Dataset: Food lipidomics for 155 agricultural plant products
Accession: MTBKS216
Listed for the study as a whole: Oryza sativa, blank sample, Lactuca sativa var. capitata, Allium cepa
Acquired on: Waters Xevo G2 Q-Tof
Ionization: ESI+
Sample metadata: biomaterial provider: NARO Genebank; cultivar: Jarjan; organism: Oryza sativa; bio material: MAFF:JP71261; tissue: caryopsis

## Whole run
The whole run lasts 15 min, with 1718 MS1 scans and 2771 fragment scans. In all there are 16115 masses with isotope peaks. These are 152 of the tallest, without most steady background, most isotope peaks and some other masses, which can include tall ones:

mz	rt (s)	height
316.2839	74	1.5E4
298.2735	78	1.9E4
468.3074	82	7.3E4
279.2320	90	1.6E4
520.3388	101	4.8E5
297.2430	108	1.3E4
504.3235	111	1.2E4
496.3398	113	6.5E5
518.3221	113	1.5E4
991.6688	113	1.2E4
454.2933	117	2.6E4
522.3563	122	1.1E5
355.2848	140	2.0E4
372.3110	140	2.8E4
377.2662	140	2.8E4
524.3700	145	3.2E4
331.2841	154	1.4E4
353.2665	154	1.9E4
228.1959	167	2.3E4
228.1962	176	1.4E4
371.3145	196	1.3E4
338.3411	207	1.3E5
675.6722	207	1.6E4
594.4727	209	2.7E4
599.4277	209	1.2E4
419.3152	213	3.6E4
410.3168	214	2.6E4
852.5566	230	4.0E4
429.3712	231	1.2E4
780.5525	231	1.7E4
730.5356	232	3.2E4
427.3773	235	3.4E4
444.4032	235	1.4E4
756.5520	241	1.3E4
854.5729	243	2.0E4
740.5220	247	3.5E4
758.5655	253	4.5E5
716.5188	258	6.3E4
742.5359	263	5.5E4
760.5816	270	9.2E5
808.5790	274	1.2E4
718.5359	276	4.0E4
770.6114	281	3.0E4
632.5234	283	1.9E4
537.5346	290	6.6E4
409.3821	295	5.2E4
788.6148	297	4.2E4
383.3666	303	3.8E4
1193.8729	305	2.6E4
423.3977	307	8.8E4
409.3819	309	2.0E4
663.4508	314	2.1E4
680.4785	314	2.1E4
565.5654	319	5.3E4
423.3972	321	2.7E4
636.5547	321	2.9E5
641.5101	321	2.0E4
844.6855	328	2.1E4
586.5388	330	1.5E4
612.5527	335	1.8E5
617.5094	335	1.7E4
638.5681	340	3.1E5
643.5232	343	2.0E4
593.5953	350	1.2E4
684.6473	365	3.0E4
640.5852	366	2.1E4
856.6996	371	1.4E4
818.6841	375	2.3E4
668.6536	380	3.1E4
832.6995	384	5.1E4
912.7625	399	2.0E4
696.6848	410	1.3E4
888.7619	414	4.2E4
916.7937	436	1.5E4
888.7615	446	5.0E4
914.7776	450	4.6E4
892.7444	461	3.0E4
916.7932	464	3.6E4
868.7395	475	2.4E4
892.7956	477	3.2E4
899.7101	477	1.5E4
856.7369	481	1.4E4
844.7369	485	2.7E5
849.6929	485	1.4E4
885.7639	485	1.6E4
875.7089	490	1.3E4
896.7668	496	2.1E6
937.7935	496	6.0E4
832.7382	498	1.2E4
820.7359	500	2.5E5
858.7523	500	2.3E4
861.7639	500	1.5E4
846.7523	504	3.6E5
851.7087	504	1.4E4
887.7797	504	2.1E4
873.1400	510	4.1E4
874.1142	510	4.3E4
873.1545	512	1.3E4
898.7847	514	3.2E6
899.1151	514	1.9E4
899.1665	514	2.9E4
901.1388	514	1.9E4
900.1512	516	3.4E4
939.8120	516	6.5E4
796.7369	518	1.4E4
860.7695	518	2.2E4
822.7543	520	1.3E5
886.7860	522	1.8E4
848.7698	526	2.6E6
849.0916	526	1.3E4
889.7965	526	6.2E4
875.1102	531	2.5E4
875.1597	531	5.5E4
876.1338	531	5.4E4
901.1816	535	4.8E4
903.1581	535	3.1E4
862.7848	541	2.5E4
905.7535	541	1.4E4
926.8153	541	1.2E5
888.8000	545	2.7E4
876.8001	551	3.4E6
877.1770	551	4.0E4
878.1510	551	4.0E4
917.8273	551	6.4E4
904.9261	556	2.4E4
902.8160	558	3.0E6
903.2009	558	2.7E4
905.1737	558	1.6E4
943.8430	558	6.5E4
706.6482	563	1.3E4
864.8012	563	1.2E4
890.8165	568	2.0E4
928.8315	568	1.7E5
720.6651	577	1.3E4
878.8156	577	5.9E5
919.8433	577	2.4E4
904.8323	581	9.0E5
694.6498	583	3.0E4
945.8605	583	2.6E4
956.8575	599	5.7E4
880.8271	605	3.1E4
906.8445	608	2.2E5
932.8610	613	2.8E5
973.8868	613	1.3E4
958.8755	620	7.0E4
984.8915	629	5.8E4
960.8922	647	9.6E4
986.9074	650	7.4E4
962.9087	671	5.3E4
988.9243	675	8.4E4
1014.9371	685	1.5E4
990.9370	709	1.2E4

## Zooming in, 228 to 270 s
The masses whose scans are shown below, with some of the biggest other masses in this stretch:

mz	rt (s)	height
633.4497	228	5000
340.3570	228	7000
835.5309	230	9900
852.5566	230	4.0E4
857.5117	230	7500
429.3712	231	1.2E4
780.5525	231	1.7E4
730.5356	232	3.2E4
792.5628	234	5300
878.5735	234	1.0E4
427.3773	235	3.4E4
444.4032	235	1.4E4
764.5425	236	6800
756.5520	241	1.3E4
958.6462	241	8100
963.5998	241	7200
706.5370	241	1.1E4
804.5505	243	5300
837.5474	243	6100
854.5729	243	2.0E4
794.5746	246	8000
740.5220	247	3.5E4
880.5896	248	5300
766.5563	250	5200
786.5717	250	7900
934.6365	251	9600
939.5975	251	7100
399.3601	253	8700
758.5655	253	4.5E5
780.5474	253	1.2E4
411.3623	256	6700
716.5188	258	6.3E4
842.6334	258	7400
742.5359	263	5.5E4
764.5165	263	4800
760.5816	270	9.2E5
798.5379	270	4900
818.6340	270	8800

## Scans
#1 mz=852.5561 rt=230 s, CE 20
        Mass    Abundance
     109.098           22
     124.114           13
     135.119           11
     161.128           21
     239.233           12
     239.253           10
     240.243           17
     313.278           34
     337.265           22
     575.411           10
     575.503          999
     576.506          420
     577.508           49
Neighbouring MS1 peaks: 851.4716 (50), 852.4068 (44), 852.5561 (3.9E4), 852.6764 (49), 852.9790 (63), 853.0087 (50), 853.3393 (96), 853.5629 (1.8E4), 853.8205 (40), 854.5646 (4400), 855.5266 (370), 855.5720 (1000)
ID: phosphatidylinositol; PI 34:2; C43H79O13P; [M+NH4]+.
Peak formulas, by exact mass: 575.503 = C37H67O4+

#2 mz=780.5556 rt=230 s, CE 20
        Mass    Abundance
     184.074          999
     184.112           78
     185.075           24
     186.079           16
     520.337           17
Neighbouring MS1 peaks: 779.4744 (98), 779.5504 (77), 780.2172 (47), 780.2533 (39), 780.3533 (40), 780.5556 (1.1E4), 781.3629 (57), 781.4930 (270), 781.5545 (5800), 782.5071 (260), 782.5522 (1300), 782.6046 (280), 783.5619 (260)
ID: Level 3: PC 36:5 | C44H78NO8P | [M+H]+. Sum composition; the individual chains are not resolved.
Peak formulas, by exact mass: 184.074 = C5H15NO4P+; 184.112 = C13H14N+

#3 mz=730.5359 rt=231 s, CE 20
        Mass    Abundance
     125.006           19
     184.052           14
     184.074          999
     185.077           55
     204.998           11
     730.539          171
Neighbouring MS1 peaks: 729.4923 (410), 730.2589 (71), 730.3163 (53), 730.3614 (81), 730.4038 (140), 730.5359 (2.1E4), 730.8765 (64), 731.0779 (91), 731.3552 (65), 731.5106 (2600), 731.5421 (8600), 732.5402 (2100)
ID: Level 3: PC 32:2 | C40H76NO8P | [M+H]+. Only the total of carbons and double bonds is known.

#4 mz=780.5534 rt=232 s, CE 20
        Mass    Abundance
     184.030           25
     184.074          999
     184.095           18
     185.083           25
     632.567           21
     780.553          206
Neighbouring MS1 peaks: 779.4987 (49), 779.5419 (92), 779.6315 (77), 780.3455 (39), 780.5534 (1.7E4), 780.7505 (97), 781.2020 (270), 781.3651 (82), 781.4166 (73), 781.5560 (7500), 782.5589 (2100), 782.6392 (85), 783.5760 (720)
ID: Level 3: PC 36:5 | C44H78NO8P | [M+H]+. Sum composition; the individual chains are not resolved.
Peak formulas, by exact mass: 184.074 = C5H15NO4P+; 780.553 = C44H79NO8P+ precursor

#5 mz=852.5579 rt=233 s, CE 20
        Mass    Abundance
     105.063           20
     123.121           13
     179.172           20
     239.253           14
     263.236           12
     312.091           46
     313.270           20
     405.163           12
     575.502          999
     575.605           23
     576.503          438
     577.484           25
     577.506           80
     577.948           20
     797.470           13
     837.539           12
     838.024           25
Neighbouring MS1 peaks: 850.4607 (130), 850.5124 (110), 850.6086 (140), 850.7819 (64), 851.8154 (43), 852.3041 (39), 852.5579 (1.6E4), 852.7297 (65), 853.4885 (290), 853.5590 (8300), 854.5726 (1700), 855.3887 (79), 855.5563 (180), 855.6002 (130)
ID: phosphatidylinositol; PI 34:2; C43H79O13P; [M+NH4]+. Sum composition; the individual chains are not resolved.
Peak formulas, by exact mass: 575.502 = C37H67O4+

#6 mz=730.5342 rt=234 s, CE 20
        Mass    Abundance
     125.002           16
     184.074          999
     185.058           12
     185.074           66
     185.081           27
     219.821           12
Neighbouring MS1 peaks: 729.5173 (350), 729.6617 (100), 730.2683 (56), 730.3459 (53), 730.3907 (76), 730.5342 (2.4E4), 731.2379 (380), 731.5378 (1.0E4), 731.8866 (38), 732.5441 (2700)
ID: Level 3: PC 32:2 | C40H76NO8P | [M+H]+.
Peak formulas, by exact mass: 184.074 = C5H15NO4P+

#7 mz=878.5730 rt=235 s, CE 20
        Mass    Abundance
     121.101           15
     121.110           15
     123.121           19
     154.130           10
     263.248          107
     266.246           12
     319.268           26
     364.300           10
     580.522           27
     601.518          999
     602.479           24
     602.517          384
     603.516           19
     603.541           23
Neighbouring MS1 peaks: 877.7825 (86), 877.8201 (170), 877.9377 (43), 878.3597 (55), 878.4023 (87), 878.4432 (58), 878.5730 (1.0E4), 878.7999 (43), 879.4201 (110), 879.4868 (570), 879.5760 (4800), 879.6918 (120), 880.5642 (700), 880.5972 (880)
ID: Composition C45H85NO13P+; not identified further. Class: Glycerophospholipids.
Peak formulas, by exact mass: 601.518 = C39H69O4+; 602.517 = C38H68NO4+

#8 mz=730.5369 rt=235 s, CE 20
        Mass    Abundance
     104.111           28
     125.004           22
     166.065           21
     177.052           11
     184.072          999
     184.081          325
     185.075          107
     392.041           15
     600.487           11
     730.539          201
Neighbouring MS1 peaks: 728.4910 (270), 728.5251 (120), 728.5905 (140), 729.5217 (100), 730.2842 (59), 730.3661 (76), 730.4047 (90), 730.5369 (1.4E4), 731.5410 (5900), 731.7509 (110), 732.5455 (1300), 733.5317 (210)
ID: [M+H]+ of PC 32:2, C40H76NO8P (rule-based lipid annotation).
Peak formulas, by exact mass: 184.072 = C5H15NO4P+; 730.539 = C40H77NO8P+ precursor

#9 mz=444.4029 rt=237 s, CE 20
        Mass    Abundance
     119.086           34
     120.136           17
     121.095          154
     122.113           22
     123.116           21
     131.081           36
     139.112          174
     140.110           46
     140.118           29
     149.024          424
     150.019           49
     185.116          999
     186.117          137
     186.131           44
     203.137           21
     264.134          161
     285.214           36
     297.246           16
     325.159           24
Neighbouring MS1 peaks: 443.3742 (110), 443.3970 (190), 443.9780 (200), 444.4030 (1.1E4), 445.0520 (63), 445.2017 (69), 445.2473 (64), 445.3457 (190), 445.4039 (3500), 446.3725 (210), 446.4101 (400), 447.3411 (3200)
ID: Ion C26H54NO4+, likely [M+NH4]+ of C26H50O4; structure open. Class: Fatty Acyls.
Peak formulas, by exact mass: 139.112 = C9H15O+; 185.116 = C10H17O3+
Candidates for C26H50O4 [M+NH4]+, with the chance of each: bis (2ethylhexyl) sebacate, CCCCC(CC)COC(=O)CCCCCCCCC(=O)OCC(CC)CCCC: 0.11; other: 0.89

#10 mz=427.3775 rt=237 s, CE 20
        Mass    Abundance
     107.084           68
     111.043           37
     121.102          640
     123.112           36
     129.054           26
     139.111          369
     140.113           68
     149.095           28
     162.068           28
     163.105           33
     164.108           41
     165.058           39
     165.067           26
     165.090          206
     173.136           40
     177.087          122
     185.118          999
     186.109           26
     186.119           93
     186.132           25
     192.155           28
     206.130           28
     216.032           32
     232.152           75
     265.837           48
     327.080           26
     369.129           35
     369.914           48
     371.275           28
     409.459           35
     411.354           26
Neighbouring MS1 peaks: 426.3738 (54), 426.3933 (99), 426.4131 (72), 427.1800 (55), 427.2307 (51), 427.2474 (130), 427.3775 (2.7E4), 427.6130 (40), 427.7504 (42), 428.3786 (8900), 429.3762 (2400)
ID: Appears at about the same time as scan 9, and the two masses fit one molecule, C26H50O4, as [M+NH4]+ there and [M+H]+ here. The ion is then C26H51O4+.
Peak formulas, by exact mass: 107.084 = C8H11+; 121.102 = C9H13+; 139.111 = C9H15O+; 185.118 = C10H17O3+
Candidates for C26H50O4 [M+H]+, with the chance of each: bis (2ethylhexyl) sebacate, CCCCC(CC)COC(=O)CCCCCCCCC(=O)OCC(CC)CCCC: 0.08; Dioctyl sebacate, CCCCCCCCOC(=O)CCCCCCCCC(=O)OCCCCCCCC: 0.05; other: 0.87

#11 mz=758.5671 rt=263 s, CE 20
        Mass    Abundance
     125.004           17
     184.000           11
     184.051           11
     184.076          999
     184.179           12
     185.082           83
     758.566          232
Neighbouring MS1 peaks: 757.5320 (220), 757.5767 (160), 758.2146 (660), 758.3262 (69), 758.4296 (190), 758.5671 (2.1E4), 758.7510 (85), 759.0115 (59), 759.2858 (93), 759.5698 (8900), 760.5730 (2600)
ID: Ion C42H81NO8P+, likely [M+H]+ of C42H80NO8P; structure open. Class: Glycerophospholipids.
Peak formulas, by exact mass: 184.076 = C12H10NO+; 758.566 = C42H81NO8P+ precursor

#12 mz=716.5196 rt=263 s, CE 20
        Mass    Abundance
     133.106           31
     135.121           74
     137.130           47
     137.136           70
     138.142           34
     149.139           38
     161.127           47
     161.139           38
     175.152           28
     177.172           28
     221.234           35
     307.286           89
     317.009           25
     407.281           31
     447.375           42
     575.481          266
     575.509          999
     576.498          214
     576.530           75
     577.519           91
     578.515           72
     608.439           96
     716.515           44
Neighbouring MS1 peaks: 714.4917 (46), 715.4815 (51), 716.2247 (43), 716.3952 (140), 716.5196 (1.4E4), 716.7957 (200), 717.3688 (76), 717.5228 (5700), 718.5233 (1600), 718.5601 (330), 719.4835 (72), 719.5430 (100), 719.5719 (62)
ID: Lipid: PE 34:2 (C39H74NO8P, [M+H]+).
Peak formulas, by exact mass: 575.481 = C33H68O5P+; 576.498 = C36H66NO4+; 577.519 = C37H69O4+; 578.515 = C36H68NO4+; 716.515 = C39H75NO8P+ precursor

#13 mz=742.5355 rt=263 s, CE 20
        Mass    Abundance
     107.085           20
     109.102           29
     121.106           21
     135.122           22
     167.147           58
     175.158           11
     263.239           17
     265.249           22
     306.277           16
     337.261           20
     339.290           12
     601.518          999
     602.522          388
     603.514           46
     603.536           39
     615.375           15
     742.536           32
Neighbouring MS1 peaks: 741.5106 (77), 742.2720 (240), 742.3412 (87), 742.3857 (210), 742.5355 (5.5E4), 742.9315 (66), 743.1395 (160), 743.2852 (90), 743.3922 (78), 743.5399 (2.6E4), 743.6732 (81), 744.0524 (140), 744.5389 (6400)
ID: PE 36:3, C41H76NO8P, [M+H]+; phosphatidylethanolamine by its class-specific fragments.
Peak formulas, by exact mass: 601.518 = C39H69O4+; 603.514 = C35H72O5P+; 742.536 = C41H77NO8P+ precursor

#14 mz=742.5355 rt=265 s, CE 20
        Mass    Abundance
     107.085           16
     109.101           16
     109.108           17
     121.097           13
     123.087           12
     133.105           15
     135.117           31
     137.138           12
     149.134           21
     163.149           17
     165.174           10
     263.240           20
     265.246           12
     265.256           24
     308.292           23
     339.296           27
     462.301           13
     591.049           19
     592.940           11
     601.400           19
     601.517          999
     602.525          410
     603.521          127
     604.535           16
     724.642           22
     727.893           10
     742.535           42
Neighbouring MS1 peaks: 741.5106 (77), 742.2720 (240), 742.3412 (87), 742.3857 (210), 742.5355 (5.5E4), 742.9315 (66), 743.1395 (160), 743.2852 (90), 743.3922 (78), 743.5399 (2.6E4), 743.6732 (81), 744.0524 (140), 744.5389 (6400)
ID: [M+H]+ of PE 36:3, C41H76NO8P (rule-based lipid annotation).
Peak formulas, by exact mass: 601.517 = C39H69O4+; 602.525 = C35H73NO4P+; 742.535 = C41H77NO8P+ precursor

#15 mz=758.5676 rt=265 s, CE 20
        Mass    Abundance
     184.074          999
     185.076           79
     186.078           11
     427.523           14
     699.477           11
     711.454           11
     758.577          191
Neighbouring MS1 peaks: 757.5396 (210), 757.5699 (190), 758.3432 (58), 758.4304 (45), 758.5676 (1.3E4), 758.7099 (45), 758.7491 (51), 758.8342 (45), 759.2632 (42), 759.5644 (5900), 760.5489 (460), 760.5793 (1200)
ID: Level 3: PC 34:2 | C42H80NO8P | [M+H]+.
Peak formulas, by exact mass: 184.074 = C5H15NO4P+; 758.577 = C42H81NO8P+ precursor

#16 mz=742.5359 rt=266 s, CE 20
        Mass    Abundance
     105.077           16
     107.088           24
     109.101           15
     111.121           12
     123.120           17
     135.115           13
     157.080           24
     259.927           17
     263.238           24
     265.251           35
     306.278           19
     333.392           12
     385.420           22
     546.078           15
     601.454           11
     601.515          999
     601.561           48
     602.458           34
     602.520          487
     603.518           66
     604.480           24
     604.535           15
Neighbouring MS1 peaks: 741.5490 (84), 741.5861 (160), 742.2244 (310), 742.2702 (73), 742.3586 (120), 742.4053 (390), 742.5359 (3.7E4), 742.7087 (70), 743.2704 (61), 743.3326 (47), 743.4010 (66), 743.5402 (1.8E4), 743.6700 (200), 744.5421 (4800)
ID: [M+H]+ of PE 36:3, C41H76NO8P (rule-based lipid annotation).
Peak formulas, by exact mass: 601.515 = C39H69O4+

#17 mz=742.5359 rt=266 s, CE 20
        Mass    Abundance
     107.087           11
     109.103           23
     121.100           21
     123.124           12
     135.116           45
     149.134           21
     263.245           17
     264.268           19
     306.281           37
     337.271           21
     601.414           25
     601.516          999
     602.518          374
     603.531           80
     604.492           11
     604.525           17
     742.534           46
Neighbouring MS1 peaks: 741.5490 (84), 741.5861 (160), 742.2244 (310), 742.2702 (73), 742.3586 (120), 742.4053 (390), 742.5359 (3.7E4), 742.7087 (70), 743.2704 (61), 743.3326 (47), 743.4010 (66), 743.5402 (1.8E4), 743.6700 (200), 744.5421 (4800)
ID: Fragments are those of a phosphatidylethanolamine. Mass fits PE 36:3, C41H76NO8P, as [M+H]+. Only the total of carbons and double bonds is known.
Peak formulas, by exact mass: 135.116 = C10H15+; 601.516 = C39H69O4+; 742.534 = C41H77NO8P+ precursor

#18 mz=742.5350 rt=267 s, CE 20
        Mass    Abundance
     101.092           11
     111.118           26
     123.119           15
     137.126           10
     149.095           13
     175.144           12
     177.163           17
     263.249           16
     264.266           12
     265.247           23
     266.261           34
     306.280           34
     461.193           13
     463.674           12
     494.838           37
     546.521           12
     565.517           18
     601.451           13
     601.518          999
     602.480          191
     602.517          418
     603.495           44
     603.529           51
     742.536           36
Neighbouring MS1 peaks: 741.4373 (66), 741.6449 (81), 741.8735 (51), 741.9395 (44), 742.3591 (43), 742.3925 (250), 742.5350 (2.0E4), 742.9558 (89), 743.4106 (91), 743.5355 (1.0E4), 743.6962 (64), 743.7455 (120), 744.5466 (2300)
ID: PE 36:3, C41H76NO8P, [M+H]+; phosphatidylethanolamine by its class-specific fragments. Only the total of carbons and double bonds is known.
Peak formulas, by exact mass: 601.518 = C39H69O4+; 602.480 = C37H64NO5+; 602.517 = C38H68NO4+; 603.495 = C38H67O5+; 742.536 = C41H77NO8P+ precursor

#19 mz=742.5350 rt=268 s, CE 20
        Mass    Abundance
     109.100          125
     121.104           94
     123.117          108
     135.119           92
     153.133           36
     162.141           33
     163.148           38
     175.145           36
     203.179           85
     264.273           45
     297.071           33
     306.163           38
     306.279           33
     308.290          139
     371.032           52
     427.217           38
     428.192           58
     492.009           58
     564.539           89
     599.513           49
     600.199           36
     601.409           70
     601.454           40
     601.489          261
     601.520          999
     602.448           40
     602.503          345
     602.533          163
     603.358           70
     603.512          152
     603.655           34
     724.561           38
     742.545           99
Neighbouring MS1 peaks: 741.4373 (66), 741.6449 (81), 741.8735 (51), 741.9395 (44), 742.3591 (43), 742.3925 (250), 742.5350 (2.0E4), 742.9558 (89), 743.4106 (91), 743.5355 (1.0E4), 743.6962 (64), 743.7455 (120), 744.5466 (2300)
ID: Fragments are those of a phosphatidylethanolamine. Mass fits PE 36:3, C41H76NO8P, as [M+H]+. Sum composition; the individual chains are not resolved.
Peak formulas, by exact mass: 123.117 = C9H15+; 203.179 = C15H23+; 599.513 = C36H72O4P+; 601.520 = C39H69O4+; 603.512 = C35H72O5P+; 742.545 = C41H77NO8P+ precursor

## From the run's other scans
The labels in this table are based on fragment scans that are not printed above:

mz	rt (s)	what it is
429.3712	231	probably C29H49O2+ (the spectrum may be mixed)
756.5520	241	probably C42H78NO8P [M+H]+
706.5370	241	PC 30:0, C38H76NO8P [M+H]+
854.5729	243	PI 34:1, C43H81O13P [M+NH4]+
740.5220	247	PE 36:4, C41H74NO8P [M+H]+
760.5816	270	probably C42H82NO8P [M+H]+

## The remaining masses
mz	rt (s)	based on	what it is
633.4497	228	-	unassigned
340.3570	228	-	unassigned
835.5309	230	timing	probably [M+H]+ of the molecule that gives 852.5566 (PI 34:2)
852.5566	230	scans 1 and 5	PI 34:2, C43H79O13P [M+NH4]+
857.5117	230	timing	probably [M+Na]+ of the molecule that gives 852.5566 (PI 34:2)
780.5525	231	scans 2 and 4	PC 36:5, C44H78NO8P [M+H]+
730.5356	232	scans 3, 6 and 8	PC 32:2, C40H76NO8P [M+H]+
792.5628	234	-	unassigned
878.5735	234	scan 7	C45H85NO13P+
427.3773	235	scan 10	probably C26H50O4 [M+H]+
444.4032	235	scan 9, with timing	probably [M+NH4]+ of the molecule that gives 427.3773 (C26H50O4)
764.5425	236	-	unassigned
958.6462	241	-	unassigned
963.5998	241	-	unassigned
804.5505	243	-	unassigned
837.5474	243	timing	probably [M+H]+ of the molecule that gives 854.5729 (PI 34:1)
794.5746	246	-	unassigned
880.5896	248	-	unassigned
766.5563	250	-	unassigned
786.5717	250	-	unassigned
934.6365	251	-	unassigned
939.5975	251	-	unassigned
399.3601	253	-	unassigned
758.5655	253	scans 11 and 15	PC 34:2, C42H80NO8P [M+H]+
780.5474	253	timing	probably [M+Na]+ of the molecule that gives 758.5655 (PC 34:2)
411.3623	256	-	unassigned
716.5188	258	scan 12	PE 34:2, C39H74NO8P [M+H]+
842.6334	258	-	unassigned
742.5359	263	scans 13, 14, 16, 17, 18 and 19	PE 36:3, C41H76NO8P [M+H]+
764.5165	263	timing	probably [M+Na]+ of the molecule that gives 742.5359 (PE 36:3)
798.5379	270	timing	probably [M+K]+ of the molecule that gives 760.5816 (C42H82NO8P)
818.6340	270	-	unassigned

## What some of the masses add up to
- At 230 s, 3 masses probably come from one molecule, PI 34:2 (C43H79O13P): 852.5566 [M+NH4]+, 835.5309 [M+H]+ and 857.5117 [M+Na]+.
- At 235 s, 2 masses probably come from one molecule, C26H50O4: 427.3773 [M+H]+ and 444.4032 [M+NH4]+.
- At 243 s, 2 masses probably come from one molecule, PI 34:1 (C43H81O13P): 854.5729 [M+NH4]+ and 837.5474 [M+H]+.
- At 253 s, 2 masses probably come from one molecule, PC 34:2 (C42H80NO8P): 758.5655 [M+H]+ and 780.5474 [M+Na]+.
- At 263 s, 2 masses probably come from one molecule, PE 36:3 (C41H76NO8P): 742.5359 [M+H]+ and 764.5165 [M+Na]+.
- At 270 s, 2 masses probably come from one molecule, C42H82NO8P: 760.5816 [M+H]+ and 798.5379 [M+K]+.